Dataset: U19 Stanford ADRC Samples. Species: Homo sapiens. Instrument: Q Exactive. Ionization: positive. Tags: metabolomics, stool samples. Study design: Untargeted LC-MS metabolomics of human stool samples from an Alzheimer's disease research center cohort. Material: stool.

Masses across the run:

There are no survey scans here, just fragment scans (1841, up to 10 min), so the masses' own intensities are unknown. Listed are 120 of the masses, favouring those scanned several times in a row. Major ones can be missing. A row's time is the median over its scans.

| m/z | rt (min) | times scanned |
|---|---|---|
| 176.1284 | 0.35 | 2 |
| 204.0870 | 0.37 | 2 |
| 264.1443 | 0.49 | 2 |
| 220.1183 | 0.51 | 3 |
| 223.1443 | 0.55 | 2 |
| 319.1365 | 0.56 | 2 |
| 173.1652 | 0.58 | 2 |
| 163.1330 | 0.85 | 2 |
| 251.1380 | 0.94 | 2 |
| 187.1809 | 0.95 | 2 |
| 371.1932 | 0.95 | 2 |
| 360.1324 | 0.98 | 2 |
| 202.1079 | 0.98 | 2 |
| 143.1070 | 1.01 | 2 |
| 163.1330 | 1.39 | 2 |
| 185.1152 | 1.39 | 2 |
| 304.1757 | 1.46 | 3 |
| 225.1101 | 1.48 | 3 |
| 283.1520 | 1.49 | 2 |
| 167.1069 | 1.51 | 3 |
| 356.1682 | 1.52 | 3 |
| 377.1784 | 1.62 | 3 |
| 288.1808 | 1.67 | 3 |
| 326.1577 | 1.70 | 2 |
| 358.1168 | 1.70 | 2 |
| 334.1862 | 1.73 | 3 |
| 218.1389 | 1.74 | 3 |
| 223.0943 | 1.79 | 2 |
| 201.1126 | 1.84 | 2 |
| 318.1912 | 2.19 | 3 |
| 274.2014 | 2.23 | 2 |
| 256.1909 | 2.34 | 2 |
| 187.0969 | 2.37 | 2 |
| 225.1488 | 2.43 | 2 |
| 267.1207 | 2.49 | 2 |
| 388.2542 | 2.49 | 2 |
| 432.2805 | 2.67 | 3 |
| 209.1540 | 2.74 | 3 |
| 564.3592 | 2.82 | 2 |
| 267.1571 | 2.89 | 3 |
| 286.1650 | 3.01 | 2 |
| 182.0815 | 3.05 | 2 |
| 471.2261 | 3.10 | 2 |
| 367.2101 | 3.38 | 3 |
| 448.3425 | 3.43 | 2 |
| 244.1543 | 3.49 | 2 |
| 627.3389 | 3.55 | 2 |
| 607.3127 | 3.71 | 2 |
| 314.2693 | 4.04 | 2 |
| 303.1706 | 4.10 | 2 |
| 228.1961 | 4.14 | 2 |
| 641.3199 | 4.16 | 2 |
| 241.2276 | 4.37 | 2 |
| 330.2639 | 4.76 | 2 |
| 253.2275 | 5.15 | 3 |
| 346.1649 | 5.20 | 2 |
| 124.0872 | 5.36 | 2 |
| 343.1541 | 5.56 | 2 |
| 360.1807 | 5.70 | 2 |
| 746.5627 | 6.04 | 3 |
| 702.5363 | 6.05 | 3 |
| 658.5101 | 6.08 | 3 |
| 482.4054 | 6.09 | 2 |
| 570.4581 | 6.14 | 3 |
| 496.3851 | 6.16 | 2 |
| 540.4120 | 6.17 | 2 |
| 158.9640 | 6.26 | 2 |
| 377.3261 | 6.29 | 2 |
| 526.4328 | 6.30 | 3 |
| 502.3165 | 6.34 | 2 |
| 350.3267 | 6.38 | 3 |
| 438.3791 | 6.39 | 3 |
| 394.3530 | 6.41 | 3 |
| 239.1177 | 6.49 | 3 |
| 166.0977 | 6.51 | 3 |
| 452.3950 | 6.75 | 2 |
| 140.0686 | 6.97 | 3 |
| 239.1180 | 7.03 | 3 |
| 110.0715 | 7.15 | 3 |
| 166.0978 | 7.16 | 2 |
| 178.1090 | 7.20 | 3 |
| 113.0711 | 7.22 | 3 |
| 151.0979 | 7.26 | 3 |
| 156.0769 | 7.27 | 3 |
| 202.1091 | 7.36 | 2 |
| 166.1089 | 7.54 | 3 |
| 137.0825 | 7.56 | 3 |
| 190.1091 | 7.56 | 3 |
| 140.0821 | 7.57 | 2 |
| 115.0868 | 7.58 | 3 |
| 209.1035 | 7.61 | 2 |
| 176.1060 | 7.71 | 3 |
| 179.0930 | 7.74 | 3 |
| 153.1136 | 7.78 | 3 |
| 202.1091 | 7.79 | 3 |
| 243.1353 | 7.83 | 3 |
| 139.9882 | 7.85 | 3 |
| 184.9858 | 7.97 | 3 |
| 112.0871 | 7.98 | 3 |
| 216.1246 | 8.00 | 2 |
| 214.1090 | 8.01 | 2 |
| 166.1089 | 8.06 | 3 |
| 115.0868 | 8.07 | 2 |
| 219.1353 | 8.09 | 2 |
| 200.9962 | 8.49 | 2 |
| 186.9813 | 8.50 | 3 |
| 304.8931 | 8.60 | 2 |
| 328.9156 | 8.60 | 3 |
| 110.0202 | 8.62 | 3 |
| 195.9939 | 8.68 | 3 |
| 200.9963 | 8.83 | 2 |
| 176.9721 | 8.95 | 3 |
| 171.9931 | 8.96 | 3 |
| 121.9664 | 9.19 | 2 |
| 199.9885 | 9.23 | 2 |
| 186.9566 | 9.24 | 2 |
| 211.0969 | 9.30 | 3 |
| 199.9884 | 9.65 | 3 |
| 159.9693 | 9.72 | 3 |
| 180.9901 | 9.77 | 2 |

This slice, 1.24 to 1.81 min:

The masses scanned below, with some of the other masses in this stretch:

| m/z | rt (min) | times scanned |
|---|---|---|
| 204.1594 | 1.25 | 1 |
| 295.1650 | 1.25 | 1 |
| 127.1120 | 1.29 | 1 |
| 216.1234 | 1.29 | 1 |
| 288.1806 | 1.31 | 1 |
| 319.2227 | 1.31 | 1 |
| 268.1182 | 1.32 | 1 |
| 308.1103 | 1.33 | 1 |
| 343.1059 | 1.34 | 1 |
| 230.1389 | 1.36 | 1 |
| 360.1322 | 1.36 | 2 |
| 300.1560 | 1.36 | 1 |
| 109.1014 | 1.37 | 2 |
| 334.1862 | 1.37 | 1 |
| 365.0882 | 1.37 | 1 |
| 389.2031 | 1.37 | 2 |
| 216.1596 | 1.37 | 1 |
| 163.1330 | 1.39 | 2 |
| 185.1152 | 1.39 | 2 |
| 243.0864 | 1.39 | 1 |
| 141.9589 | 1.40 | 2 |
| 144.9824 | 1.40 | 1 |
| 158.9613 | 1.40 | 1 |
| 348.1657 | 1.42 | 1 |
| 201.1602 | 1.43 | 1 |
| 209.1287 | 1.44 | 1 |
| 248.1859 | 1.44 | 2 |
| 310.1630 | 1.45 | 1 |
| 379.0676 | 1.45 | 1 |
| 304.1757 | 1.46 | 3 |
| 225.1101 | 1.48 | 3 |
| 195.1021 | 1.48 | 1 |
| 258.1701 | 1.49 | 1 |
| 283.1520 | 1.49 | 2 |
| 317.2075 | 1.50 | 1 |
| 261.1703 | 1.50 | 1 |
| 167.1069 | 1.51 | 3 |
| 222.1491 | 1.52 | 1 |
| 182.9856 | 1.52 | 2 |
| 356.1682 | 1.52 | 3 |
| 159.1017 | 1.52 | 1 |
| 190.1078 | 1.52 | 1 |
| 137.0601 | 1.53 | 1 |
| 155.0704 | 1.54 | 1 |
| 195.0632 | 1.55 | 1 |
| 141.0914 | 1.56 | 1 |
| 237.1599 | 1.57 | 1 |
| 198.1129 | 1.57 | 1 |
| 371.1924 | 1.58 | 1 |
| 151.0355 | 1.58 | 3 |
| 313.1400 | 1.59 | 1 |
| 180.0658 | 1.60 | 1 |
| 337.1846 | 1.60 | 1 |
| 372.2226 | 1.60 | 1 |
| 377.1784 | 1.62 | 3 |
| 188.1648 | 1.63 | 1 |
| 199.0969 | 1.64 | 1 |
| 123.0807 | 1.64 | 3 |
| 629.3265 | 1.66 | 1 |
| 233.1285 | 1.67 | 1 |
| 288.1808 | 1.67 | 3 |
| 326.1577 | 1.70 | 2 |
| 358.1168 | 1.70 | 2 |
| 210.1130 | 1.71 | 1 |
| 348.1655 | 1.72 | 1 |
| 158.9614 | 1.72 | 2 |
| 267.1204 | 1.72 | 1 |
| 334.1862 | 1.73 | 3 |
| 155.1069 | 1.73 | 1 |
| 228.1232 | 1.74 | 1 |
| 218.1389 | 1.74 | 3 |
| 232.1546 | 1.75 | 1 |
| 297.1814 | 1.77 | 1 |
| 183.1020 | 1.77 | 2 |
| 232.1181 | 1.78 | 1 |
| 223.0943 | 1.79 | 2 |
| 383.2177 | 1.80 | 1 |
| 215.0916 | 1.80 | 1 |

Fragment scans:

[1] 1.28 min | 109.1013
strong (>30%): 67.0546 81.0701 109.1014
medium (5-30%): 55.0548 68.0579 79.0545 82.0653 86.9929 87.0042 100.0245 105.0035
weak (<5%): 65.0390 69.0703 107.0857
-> Ion formula C8H13+; adduct and structure open. Estimated probability 1.00.
Assigned peaks: m/z 109.1014 C8H13+ precursor; m/z 81.0701 C6H9+ loss of C2H4; m/z 79.0545 C6H7+ loss of C2H6; m/z 67.0546 C5H7+ loss of C3H6; m/z 55.0548 C4H7+ loss of C4H6

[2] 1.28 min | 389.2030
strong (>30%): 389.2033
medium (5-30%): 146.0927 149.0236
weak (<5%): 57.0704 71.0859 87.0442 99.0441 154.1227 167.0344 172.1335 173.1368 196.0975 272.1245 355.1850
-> Ion C16H29N4O7+, likely [M+H]+ of C16H28N4O7; structure open. A better scan would help confirm this. Estimated probability 0.88.
Assigned peaks: m/z 389.2033 C16H29N4O7+ precursor; m/z 272.1245 C11H18N3O5+; m/z 196.0975 C10H14NO3+; m/z 172.1335 C9H18NO2+; m/z 167.0344 C8H7O4+; m/z 154.1227 C9H16NO+; m/z 149.0236 C8H5O3+; m/z 146.0927 C5H12N3O2+; m/z 99.0441 C5H7O2+; m/z 87.0442 C4H7O2+; m/z 71.0859 C5H11+; m/z 57.0704 C4H9+

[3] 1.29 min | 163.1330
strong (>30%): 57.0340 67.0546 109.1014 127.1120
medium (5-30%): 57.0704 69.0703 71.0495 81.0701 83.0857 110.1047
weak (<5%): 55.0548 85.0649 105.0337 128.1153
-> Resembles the [M+H]+ spectrum of 3-hydroxylauric acid (CCCCCCCCCC(O)CC(=O)O, m/z 217.1798); the precursor differs by -C4H6. 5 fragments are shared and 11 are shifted. So [M+H]+ of C8H18O3. Treat the relationship as a lead only.
Assigned peaks: m/z 127.1120 C8H15O+ loss of 2 H2O; m/z 109.1014 C8H13+ loss of 3 H2O; m/z 85.0649 C5H9O+; m/z 83.0857 C6H11+; m/z 81.0701 C6H9+; m/z 71.0495 C4H7O+; m/z 69.0703 C5H9+; m/z 67.0546 C5H7+; m/z 57.0704 C4H9+; m/z 57.0340 C3H5O+; m/z 55.0548 C4H7+

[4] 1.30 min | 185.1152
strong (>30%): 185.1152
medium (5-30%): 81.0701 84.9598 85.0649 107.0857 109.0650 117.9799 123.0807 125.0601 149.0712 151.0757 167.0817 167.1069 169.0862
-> Appears at about the same time as scan 3, and the two masses fit one molecule, C8H18O3, as [M+H]+ there and [M+Na]+ here. Without that clue: By mass alone: 125.0601 C7H9O2+, 109.0650 C7H9O+.

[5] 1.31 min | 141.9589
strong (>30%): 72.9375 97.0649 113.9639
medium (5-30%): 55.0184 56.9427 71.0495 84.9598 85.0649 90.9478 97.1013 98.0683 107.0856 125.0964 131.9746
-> Reads as iron adduct ion (FeC3H4NO2+). Estimated probability 0.97.

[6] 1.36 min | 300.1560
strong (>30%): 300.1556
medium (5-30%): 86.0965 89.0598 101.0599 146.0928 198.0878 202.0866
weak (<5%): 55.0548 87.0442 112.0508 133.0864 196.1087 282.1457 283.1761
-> Best ion formula, uncertain: C13H22N3O5+. Estimated probability 0.60.
Assigned peaks: m/z 300.1556 C13H22N3O5+ precursor; m/z 282.1457 C13H20N3O4+ loss of H2O; m/z 202.0866 C12H12NO2+; m/z 198.0878 C8H12N3O3+; m/z 196.1087 C9H14N3O2+; m/z 146.0928 C5H12N3O2+; m/z 133.0864 C6H13O3+; m/z 112.0508 C4H6N3O+; m/z 101.0599 C5H9O2+; m/z 89.0598 C4H9O2+; m/z 87.0442 C4H7O2+; m/z 86.0965 C5H12N+; m/z 55.0548 C4H7+

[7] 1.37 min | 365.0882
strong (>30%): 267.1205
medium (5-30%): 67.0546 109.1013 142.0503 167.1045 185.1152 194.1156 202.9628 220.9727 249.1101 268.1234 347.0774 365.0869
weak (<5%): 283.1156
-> Ion C12H22NaO9S+, likely [M+Na]+ of C12H22O9S; structure open. Estimated probability 0.94. Likely class: Fatty Acyls.
Assigned peaks: m/z 365.0869 C12H22NaO9S+ precursor; m/z 347.0774 C12H20NaO8S+ loss of H2O; m/z 283.1156 C12H20NaO6+ loss of H2O3S; m/z 267.1205 C12H20NaO5+ loss of H2O4S; m/z 220.9727 C4H6NaO7S+; m/z 202.9628 C4H4NaO6S+; m/z 185.1152 C8H18NaO3+; m/z 167.1045 C8H16NaO2+; m/z 109.1013 C8H13+; m/z 67.0546 C5H7+

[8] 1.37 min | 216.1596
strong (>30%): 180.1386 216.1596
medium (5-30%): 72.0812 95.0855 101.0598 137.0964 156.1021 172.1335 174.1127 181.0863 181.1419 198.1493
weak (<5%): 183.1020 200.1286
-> Ion C11H22NO3+, likely [M+H]+ of C11H21NO3; structure open. Estimated probability 0.79.
Assigned peaks: m/z 216.1596 C11H22NO3+ precursor; m/z 200.1286 C10H18NO3+ loss of CH4; m/z 198.1493 C11H20NO2+ loss of H2O; m/z 180.1386 C11H18NO+ loss of 2 H2O; m/z 174.1127 C8H16NO3+ loss of C3H6; m/z 172.1335 C9H18NO2+ loss of C2H4O; m/z 156.1021 C8H14NO2+ loss of C3H8O; m/z 137.0964 C9H13O+; m/z 101.0598 C5H9O2+; m/z 95.0855 C7H11+; m/z 72.0812 C4H10N+

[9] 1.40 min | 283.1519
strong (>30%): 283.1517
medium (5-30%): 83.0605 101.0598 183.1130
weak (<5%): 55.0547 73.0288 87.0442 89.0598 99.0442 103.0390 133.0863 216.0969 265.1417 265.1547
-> Formula candidates: C11H19N6O3+ 0.82. The first would be C11H18N6O3 as [M+H]+. Under C11H19N6O3+: fragments: 265.1417 C11H17N6O2+, 183.1130 C9H15N2O2+, 103.0390 C4H7O3+, 101.0598 C5H9O2+, 99.0442 C5H7O2+, 87.0442 C4H7O2+, 83.0605 C4H7N2+, 73.0288 C3H5O2+, 55.0547 C4H7+. Losses from the precursor: H2O to 265.1417.

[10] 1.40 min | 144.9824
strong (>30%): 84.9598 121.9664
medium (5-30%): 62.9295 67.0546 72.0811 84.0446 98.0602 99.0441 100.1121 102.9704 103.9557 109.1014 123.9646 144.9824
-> Likely inorganic or metal-containing ion. A better scan would help confirm this. Estimated probability 0.78.

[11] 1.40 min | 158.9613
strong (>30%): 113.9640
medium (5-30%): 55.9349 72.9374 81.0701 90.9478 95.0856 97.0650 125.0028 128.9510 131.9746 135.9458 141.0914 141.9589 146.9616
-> Likely salt cluster ion. Estimated probability 0.80.

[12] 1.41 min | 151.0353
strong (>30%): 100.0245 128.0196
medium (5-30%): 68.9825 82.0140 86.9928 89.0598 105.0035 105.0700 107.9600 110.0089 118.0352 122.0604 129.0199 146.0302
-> Reads as magnesium adduct ion (MgC5H7N2O2+). Estimated probability 0.79.

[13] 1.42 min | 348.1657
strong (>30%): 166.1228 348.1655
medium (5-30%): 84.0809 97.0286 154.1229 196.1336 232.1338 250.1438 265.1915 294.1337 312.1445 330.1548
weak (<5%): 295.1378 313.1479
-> Ion formula C15H26NO8+; adduct and structure open. Estimated probability 0.98.
Assigned peaks: m/z 348.1655 C15H26NO8+ precursor; m/z 330.1548 C15H24NO7+ loss of H2O; m/z 312.1445 C15H22NO6+ loss of 2 H2O; m/z 294.1337 C15H20NO5+ loss of 3 H2O; m/z 250.1438 C14H20NO3+; m/z 232.1338 C14H18NO2+; m/z 196.1336 C11H18NO2+; m/z 166.1228 C10H16NO+; m/z 154.1229 C9H16NO+; m/z 97.0286 C5H5O2+; m/z 84.0809 C5H10N+

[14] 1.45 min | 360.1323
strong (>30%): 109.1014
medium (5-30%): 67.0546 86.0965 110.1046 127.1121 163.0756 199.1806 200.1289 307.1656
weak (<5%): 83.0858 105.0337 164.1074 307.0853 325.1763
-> Appears at about the same time as scan 7, and together they fit one molecule, C12H22O9S, as [M+Na]+ there and [M+NH4]+ here. That would make the ion C12H26NO9S+.
Assigned peaks: m/z 200.1289 C10H18NO3+; m/z 163.0756 C10H11O2+; m/z 127.1121 C8H15O+; m/z 109.1014 C8H13+; m/z 67.0546 C5H7+

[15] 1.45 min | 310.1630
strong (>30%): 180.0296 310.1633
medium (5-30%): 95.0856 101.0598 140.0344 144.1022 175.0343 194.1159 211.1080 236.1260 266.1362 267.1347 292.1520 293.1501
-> Ion C14H25NNaO5+, likely [M+Na]+ of C14H25NO5; structure open. A better scan would help confirm this. Estimated probability 0.90.
Assigned peaks: m/z 310.1633 C14H25NNaO5+ precursor; m/z 292.1520 C14H23NNaO4+ loss of H2O; m/z 266.1362 C12H21NNaO4+ loss of C2H4O; m/z 236.1260 C11H19NNaO3+ loss of C3H6O2; m/z 194.1159 C9H17NNaO2+; m/z 144.1022 C7H14NO2+; m/z 140.0344 C6H6NO3+; m/z 101.0598 C5H9O2+; m/z 95.0856 C7H11+

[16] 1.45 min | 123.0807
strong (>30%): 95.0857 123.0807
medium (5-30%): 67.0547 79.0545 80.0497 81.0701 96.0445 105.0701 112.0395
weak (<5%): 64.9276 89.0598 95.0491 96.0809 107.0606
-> Ion formula C8H11O+; adduct and structure open.

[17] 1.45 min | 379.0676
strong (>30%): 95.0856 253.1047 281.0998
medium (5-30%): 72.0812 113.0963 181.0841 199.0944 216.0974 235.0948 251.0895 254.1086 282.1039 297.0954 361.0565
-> Formula candidates: C12H20NaO10S+ 0.13. Losses from the precursor: H2O to 361.0565. By mass alone: 113.0963 C7H13O+, 95.0856 C7H11+, 72.0812 C4H10N+.

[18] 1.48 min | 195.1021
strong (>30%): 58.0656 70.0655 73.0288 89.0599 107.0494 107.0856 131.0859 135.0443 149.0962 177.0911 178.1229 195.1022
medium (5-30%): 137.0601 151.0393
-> Losses from the precursor: H2O to 177.0911, CH2O2 to 149.0962, CH2O2 + H2O to 131.0859. By mass alone: 149.0962 C10H13O+, 137.0601 C8H9O2+, 131.0859 C10H11+, 107.0856 C8H11+, 107.0494 C7H7O+, 89.0599 C4H9O2+, 73.0288 C3H5O2+, 70.0655 C4H8N+, 58.0656 C3H8N+.

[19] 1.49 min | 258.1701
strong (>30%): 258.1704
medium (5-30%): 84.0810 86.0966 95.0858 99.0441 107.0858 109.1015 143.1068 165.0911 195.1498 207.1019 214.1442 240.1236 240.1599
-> Best ion formula, uncertain: C13H24NO4+. Estimated probability 0.87.
Assigned peaks: m/z 258.1704 C13H24NO4+ precursor; m/z 240.1599 C13H22NO3+ loss of H2O; m/z 214.1442 C11H20NO3+ loss of C2H4O; m/z 165.0911 C10H13O2+; m/z 143.1068 C8H15O2+; m/z 109.1015 C8H13+; m/z 107.0858 C8H11+; m/z 99.0441 C5H7O2+; m/z 95.0858 C7H11+

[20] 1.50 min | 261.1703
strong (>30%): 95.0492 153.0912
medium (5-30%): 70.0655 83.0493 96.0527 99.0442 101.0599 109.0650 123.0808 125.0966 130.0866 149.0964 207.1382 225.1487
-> Losses from the precursor: 2 H2O to 225.1487, 3 H2O to 207.1382. By mass alone: 125.0966 C8H13O+, 101.0599 C5H9O2+, 99.0442 C5H7O2+, 83.0493 C5H7O+, 70.0655 C4H8N+.

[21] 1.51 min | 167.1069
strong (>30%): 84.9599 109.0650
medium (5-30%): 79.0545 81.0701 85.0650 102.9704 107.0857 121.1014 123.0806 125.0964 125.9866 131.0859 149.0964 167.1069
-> Ion C10H15O2+, likely [M+H]+ of C10H14O2; structure open. Some main peaks are unassigned, so the spectrum may be mixed.

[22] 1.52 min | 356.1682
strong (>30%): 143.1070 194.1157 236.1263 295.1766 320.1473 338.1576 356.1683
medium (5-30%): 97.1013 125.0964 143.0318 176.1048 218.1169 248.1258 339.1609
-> Ion C15H27NNaO7+, likely [M+Na]+ of C15H27NO7; structure open. Estimated probability 0.91.
Assigned peaks: m/z 356.1683 C15H27NNaO7+ precursor; m/z 338.1576 C15H25NNaO6+ loss of H2O; m/z 248.1258 C12H19NNaO3+; m/z 236.1263 C11H19NNaO3+; m/z 218.1169 C13H16NO2+; m/z 194.1157 C9H17NNaO2+; m/z 176.1048 C9H15NNaO+; m/z 143.1070 C8H15O2+; m/z 143.0318 C4H8NaO4+; m/z 125.0964 C8H13O+; m/z 97.1013 C7H13+

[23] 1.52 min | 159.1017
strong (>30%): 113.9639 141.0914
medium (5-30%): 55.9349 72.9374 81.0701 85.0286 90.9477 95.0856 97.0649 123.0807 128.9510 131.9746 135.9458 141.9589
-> Ion C8H15O3+, likely [M+H]+ of C8H14O3; structure open. Some main peaks are unassigned, so the spectrum may be mixed.

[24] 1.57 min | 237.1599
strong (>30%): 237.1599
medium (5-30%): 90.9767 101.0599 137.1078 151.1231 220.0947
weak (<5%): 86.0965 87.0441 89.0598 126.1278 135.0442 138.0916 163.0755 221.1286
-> Best ion formula, uncertain: C13H21N2O2+. A better scan would help confirm this. Estimated probability 0.82.
Assigned peaks: m/z 237.1599 C13H21N2O2+ precursor; m/z 221.1286 C12H17N2O2+ loss of CH4; m/z 163.0755 C10H11O2+ loss of C3H10N2; m/z 151.1231 C9H15N2+ loss of C4H6O2; m/z 138.0916 C8H12NO+ loss of C5H9NO; m/z 137.1078 C8H13N2+; m/z 135.0442 C8H7O2+; m/z 126.1278 C8H16N+; m/z 101.0599 C5H9O2+; m/z 87.0441 C4H7O2+; m/z 86.0965 C5H12N+

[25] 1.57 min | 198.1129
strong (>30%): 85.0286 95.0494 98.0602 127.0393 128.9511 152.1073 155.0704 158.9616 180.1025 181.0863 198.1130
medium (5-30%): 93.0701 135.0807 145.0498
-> Losses from the precursor: NH3 to 181.0863, H2O to 180.1025, CH2O2 to 152.1073. By mass alone: 155.0704 C8H11O3+, 152.1073 C9H14NO+, 135.0807 C9H11O+, 127.0393 C6H7O3+, 98.0602 C5H8NO+, 95.0494 C6H7O+, 93.0701 C7H9+, 85.0286 C4H5O2+.

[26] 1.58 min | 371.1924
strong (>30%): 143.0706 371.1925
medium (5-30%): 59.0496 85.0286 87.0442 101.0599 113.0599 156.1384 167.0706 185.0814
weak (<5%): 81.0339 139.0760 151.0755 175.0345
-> Best ion formula, uncertain: C16H27N4O6+. A better scan would help confirm this. Estimated probability 0.73.
Assigned peaks: m/z 371.1925 C16H27N4O6+ precursor; m/z 185.0814 C9H13O4+; m/z 167.0706 C9H11O3+; m/z 156.1384 C9H18NO+; m/z 151.0755 C9H11O2+; m/z 143.0706 C7H11O3+; m/z 113.0599 C6H9O2+; m/z 101.0599 C5H9O2+; m/z 87.0442 C4H7O2+; m/z 85.0286 C4H5O2+; m/z 81.0339 C5H5O+; m/z 59.0496 C3H7O+

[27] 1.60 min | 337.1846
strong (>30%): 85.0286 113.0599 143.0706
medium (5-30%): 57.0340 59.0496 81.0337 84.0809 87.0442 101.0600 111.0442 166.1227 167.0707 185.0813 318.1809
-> By mass alone: 166.1227 C10H16NO+, 143.0706 C7H11O3+, 113.0599 C6H9O2+, 111.0442 C6H7O2+, 101.0600 C5H9O2+, 87.0442 C4H7O2+, 85.0286 C4H5O2+, 84.0809 C5H10N+, 81.0337 C5H5O+, 59.0496 C3H7O+, 57.0340 C3H5O+.

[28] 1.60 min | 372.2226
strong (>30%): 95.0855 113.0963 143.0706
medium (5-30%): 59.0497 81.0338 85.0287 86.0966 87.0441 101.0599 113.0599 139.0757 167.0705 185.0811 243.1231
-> Best ion formula, uncertain: C15H34NO9+. Estimated probability 0.64.
Assigned peaks: m/z 243.1231 C12H19O5+; m/z 185.0811 C9H13O4+; m/z 167.0705 C9H11O3+; m/z 143.0706 C7H11O3+; m/z 139.0757 C8H11O2+; m/z 113.0963 C7H13O+; m/z 113.0599 C6H9O2+; m/z 101.0599 C5H9O2+; m/z 95.0855 C7H11+; m/z 87.0441 C4H7O2+; m/z 85.0287 C4H5O2+; m/z 81.0338 C5H5O+; m/z 59.0497 C3H7O+
Chance of each structure for C15H30O9 [M+NH4]+: CC(O)COCC1OC(O)C(OCC(C)O)C(OCC(C)O)C1O 0.14; something else 0.86

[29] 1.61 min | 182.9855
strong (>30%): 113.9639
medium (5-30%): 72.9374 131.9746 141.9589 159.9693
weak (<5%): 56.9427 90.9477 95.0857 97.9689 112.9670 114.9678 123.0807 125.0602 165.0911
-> Likely inorganic or metal-containing ion. Estimated probability 0.80.

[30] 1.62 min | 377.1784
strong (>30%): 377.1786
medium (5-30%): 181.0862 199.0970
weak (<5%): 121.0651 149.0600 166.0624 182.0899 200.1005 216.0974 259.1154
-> Formula candidates: C21H29O4S+ 0.51; C15H30NaO9+ 0.37. The first would be C21H28O4S as [M+H]+. Under C21H29O4S+: fragment formulas: 199.0970 C10H15O4+, 181.0862 C10H13O3+.

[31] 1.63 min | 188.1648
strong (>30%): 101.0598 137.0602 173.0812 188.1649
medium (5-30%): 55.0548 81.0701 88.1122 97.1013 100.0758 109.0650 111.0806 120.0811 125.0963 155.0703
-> Ion C10H22NO2+, likely [M+H]+ of C10H21NO2; structure open. Estimated probability 0.96.
Assigned peaks: m/z 188.1649 C10H22NO2+ precursor; m/z 125.0963 C8H13O+; m/z 111.0806 C7H11O+; m/z 101.0598 C5H9O2+ loss of C5H13N; m/z 100.0758 C5H10NO+ loss of C5H12O; m/z 97.1013 C7H13+ loss of C3H9NO2; m/z 88.1122 C5H14N+; m/z 81.0701 C6H9+; m/z 55.0548 C4H7+
Chance of each structure for C10H21NO2 [M+H]+: 5-(3-methylbutylamino)pentanoic acid, CC(C)CCNCCCCC(=O)O 0.06; 5-(pentylamino)pentanoic acid, CCCCCNCCCCC(=O)O 0.04; something else 0.90

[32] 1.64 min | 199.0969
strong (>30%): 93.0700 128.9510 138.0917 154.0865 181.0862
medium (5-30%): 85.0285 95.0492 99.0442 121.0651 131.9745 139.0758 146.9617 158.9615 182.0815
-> Ion C10H15O4+, likely [M+H]+ of C10H14O4; structure open.

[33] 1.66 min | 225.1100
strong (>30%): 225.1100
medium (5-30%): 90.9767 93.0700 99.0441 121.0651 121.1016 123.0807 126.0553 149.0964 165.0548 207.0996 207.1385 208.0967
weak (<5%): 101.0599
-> Ion C10H18NaO4+, likely [M+Na]+ of C10H18O4; structure open. Estimated probability 0.77.
Assigned peaks: m/z 225.1100 C10H18NaO4+ precursor; m/z 207.0996 C10H16NaO3+ loss of H2O; m/z 149.0964 C10H13O+; m/z 123.0807 C8H11O+; m/z 121.1016 C9H13+; m/z 121.0651 C8H9O+; m/z 101.0599 C5H9O2+; m/z 99.0441 C5H7O2+; m/z 93.0700 C7H9+

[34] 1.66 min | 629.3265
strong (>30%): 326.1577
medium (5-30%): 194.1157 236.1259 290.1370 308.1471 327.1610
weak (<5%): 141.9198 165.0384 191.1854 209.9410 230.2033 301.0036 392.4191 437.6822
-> Ion C28H50N2NaO12+, likely [2M+Na]+ of C14H25NO6; structure open. This ion alone may not settle the call. Estimated probability 0.92.
Assigned peaks: m/z 326.1577 C14H25NNaO6+; m/z 308.1471 C14H23NNaO5+; m/z 290.1370 C14H21NNaO4+; m/z 236.1259 C11H19NNaO3+; m/z 194.1157 C9H17NNaO2+

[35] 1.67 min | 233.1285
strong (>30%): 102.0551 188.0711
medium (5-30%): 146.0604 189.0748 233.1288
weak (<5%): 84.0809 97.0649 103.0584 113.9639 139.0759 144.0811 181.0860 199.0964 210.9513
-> [M+H]+ of C13H16N2O2, probably 2-(dimethylamino)-3-(1H-indol-3-yl)propanoic acid, CN(C)C(Cc1c[nH]c2ccccc12)C(=O)O. Estimated probability 0.78. Likely class: Indoles and derivatives.
Assigned peaks: m/z 233.1288 C13H17N2O2+ precursor; m/z 188.0711 C11H10NO2+ loss of C2H7N; m/z 146.0604 C9H8NO+ loss of C4H9NO; m/z 144.0811 C10H10N+ loss of C3H7NO2; m/z 102.0551 C4H8NO2+
Chance of each structure for C13H16N2O2 [M+H]+: 2-(dimethylamino)-3-(1H-indol-3-yl)propanoic acid, CN(C)C(Cc1c[nH]c2ccccc12)C(=O)O 0.78; something else 0.22

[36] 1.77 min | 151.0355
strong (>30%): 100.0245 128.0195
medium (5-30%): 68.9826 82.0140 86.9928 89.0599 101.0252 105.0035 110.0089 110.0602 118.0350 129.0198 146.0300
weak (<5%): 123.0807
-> Reads as magnesium adduct ion (MgC5H7N2O2+). Estimated probability 0.79.

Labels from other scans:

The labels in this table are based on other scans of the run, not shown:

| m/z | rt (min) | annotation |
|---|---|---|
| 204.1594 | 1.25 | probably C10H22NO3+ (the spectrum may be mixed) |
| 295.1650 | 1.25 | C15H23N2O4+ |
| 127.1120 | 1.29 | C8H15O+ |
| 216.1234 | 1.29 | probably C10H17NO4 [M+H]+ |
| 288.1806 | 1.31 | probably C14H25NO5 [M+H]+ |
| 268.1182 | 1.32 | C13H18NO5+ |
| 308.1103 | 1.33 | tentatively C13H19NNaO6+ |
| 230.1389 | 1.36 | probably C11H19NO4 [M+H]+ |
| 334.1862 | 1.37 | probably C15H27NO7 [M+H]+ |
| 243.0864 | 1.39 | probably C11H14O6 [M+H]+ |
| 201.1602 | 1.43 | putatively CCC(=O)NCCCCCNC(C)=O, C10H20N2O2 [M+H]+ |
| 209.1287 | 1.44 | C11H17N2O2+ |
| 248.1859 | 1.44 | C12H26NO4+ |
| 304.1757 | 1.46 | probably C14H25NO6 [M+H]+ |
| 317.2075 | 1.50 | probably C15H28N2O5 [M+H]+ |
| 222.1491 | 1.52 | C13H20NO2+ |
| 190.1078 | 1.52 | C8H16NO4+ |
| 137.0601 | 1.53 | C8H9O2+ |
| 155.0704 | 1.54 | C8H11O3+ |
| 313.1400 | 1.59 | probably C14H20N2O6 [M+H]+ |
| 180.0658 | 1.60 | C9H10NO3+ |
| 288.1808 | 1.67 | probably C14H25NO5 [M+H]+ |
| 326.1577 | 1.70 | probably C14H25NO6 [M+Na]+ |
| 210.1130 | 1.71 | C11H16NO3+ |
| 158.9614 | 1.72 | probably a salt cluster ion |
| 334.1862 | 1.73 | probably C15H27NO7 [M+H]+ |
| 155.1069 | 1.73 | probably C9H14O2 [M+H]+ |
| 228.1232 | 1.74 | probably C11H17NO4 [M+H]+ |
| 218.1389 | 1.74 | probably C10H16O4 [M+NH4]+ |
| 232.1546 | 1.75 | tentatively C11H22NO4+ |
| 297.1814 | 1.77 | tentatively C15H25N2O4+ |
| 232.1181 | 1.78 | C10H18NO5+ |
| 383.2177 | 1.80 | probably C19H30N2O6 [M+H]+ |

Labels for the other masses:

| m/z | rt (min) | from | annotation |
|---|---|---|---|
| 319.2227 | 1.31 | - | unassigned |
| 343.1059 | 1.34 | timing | probably [M+H]+ of the molecule that gives 360.1322 (C12H22O9S) |
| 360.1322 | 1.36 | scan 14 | probably C12H22O9S [M+NH4]+ |
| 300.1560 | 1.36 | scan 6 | tentatively C13H22N3O5+ |
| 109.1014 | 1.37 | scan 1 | C8H13+ |
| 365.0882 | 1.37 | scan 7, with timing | probably [M+Na]+ of the molecule that gives 360.1322 (C12H22O9S) |
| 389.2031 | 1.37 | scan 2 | probably C16H28N4O7 [M+H]+ |
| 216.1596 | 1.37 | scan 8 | probably C11H21NO3 [M+H]+ |
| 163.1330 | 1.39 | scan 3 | probably C8H18O3 [M+H]+ |
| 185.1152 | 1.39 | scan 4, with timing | probably [M+Na]+ of the molecule that gives 163.1330 (C8H18O3) |
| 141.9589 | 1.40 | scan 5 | probably an iron adduct ion |
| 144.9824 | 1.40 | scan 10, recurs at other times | probably an inorganic or metal-containing ion (perhaps background, or a peak's tail) |
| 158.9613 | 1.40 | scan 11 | probably a salt cluster ion |
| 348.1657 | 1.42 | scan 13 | C15H26NO8+ |
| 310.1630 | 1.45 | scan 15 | probably C14H25NO5 [M+Na]+ |
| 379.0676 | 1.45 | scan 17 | unassigned |
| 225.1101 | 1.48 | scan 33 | probably C10H18O4 [M+Na]+ |
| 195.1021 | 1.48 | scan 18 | unassigned |
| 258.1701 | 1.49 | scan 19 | tentatively C13H24NO4+ |
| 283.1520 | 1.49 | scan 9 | unassigned |
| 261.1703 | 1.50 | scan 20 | unassigned |
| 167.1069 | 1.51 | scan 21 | probably C10H14O2 [M+H]+ (the spectrum may be mixed) |
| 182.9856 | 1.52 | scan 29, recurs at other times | probably an inorganic or metal-containing ion (perhaps background, or a peak's tail) |
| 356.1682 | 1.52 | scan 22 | probably C15H27NO7 [M+Na]+ |
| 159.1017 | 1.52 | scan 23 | probably C8H14O3 [M+H]+ (the spectrum may be mixed) |
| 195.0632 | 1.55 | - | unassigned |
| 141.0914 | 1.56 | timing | probably [M+H-H2O]+ of the molecule that gives 159.1017 (C8H14O3) |
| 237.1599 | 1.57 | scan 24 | tentatively C13H21N2O2+ |
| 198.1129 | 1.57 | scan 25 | unassigned |
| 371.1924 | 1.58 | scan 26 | tentatively C16H27N4O6+ |
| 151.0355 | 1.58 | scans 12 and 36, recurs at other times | probably a magnesium adduct ion (perhaps background, or a peak's tail) |
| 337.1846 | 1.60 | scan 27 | unassigned |
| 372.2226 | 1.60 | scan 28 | tentatively C15H34NO9+ |
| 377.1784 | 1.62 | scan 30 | unassigned |
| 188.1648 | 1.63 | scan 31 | probably C10H21NO2 [M+H]+ |
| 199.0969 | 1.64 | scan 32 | probably C10H14O4 [M+H]+ |
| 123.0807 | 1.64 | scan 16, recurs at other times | probably C8H11O+ (perhaps background, or a peak's tail) |
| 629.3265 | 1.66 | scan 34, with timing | probably [2M+Na]+ of the molecule that gives 326.1577 (C14H25NO6) |
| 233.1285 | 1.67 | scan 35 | likely 2-(dimethylamino)-3-(1H-indol-3-yl)propanoic acid, C13H16N2O2 [M+H]+ |
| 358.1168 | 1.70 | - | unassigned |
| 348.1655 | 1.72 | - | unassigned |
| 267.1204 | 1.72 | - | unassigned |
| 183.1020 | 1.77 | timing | probably [M+H-H2O]+ of the molecule that gives 218.1389 (C10H16O4) |
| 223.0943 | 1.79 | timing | probably [M+Na]+ of the molecule that gives 218.1389 (C10H16O4) |
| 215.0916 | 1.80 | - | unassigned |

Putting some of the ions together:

- At 1.36 min, 3 masses probably come from one molecule, C12H22O9S: 360.1322 [M+NH4]+, 343.1059 [M+H]+ and 365.0882 [M+Na]+.
- At 1.39 min, 2 masses probably come from one molecule, C8H18O3: 163.1330 [M+H]+ and 185.1152 [M+Na]+.
- At 1.52 min, 2 masses probably come from one molecule, C8H14O3: 159.1017 [M+H]+ and 141.0914 [M+H-H2O]+.
- At 1.70 min, 2 masses probably come from one molecule, C14H25NO6: 326.1577 [M+Na]+ and 629.3265 [2M+Na]+.
- At 1.74 min, 3 masses probably come from one molecule, C10H16O4: 218.1389 [M+NH4]+, 223.0943 [M+Na]+ and 183.1020 [M+H-H2O]+.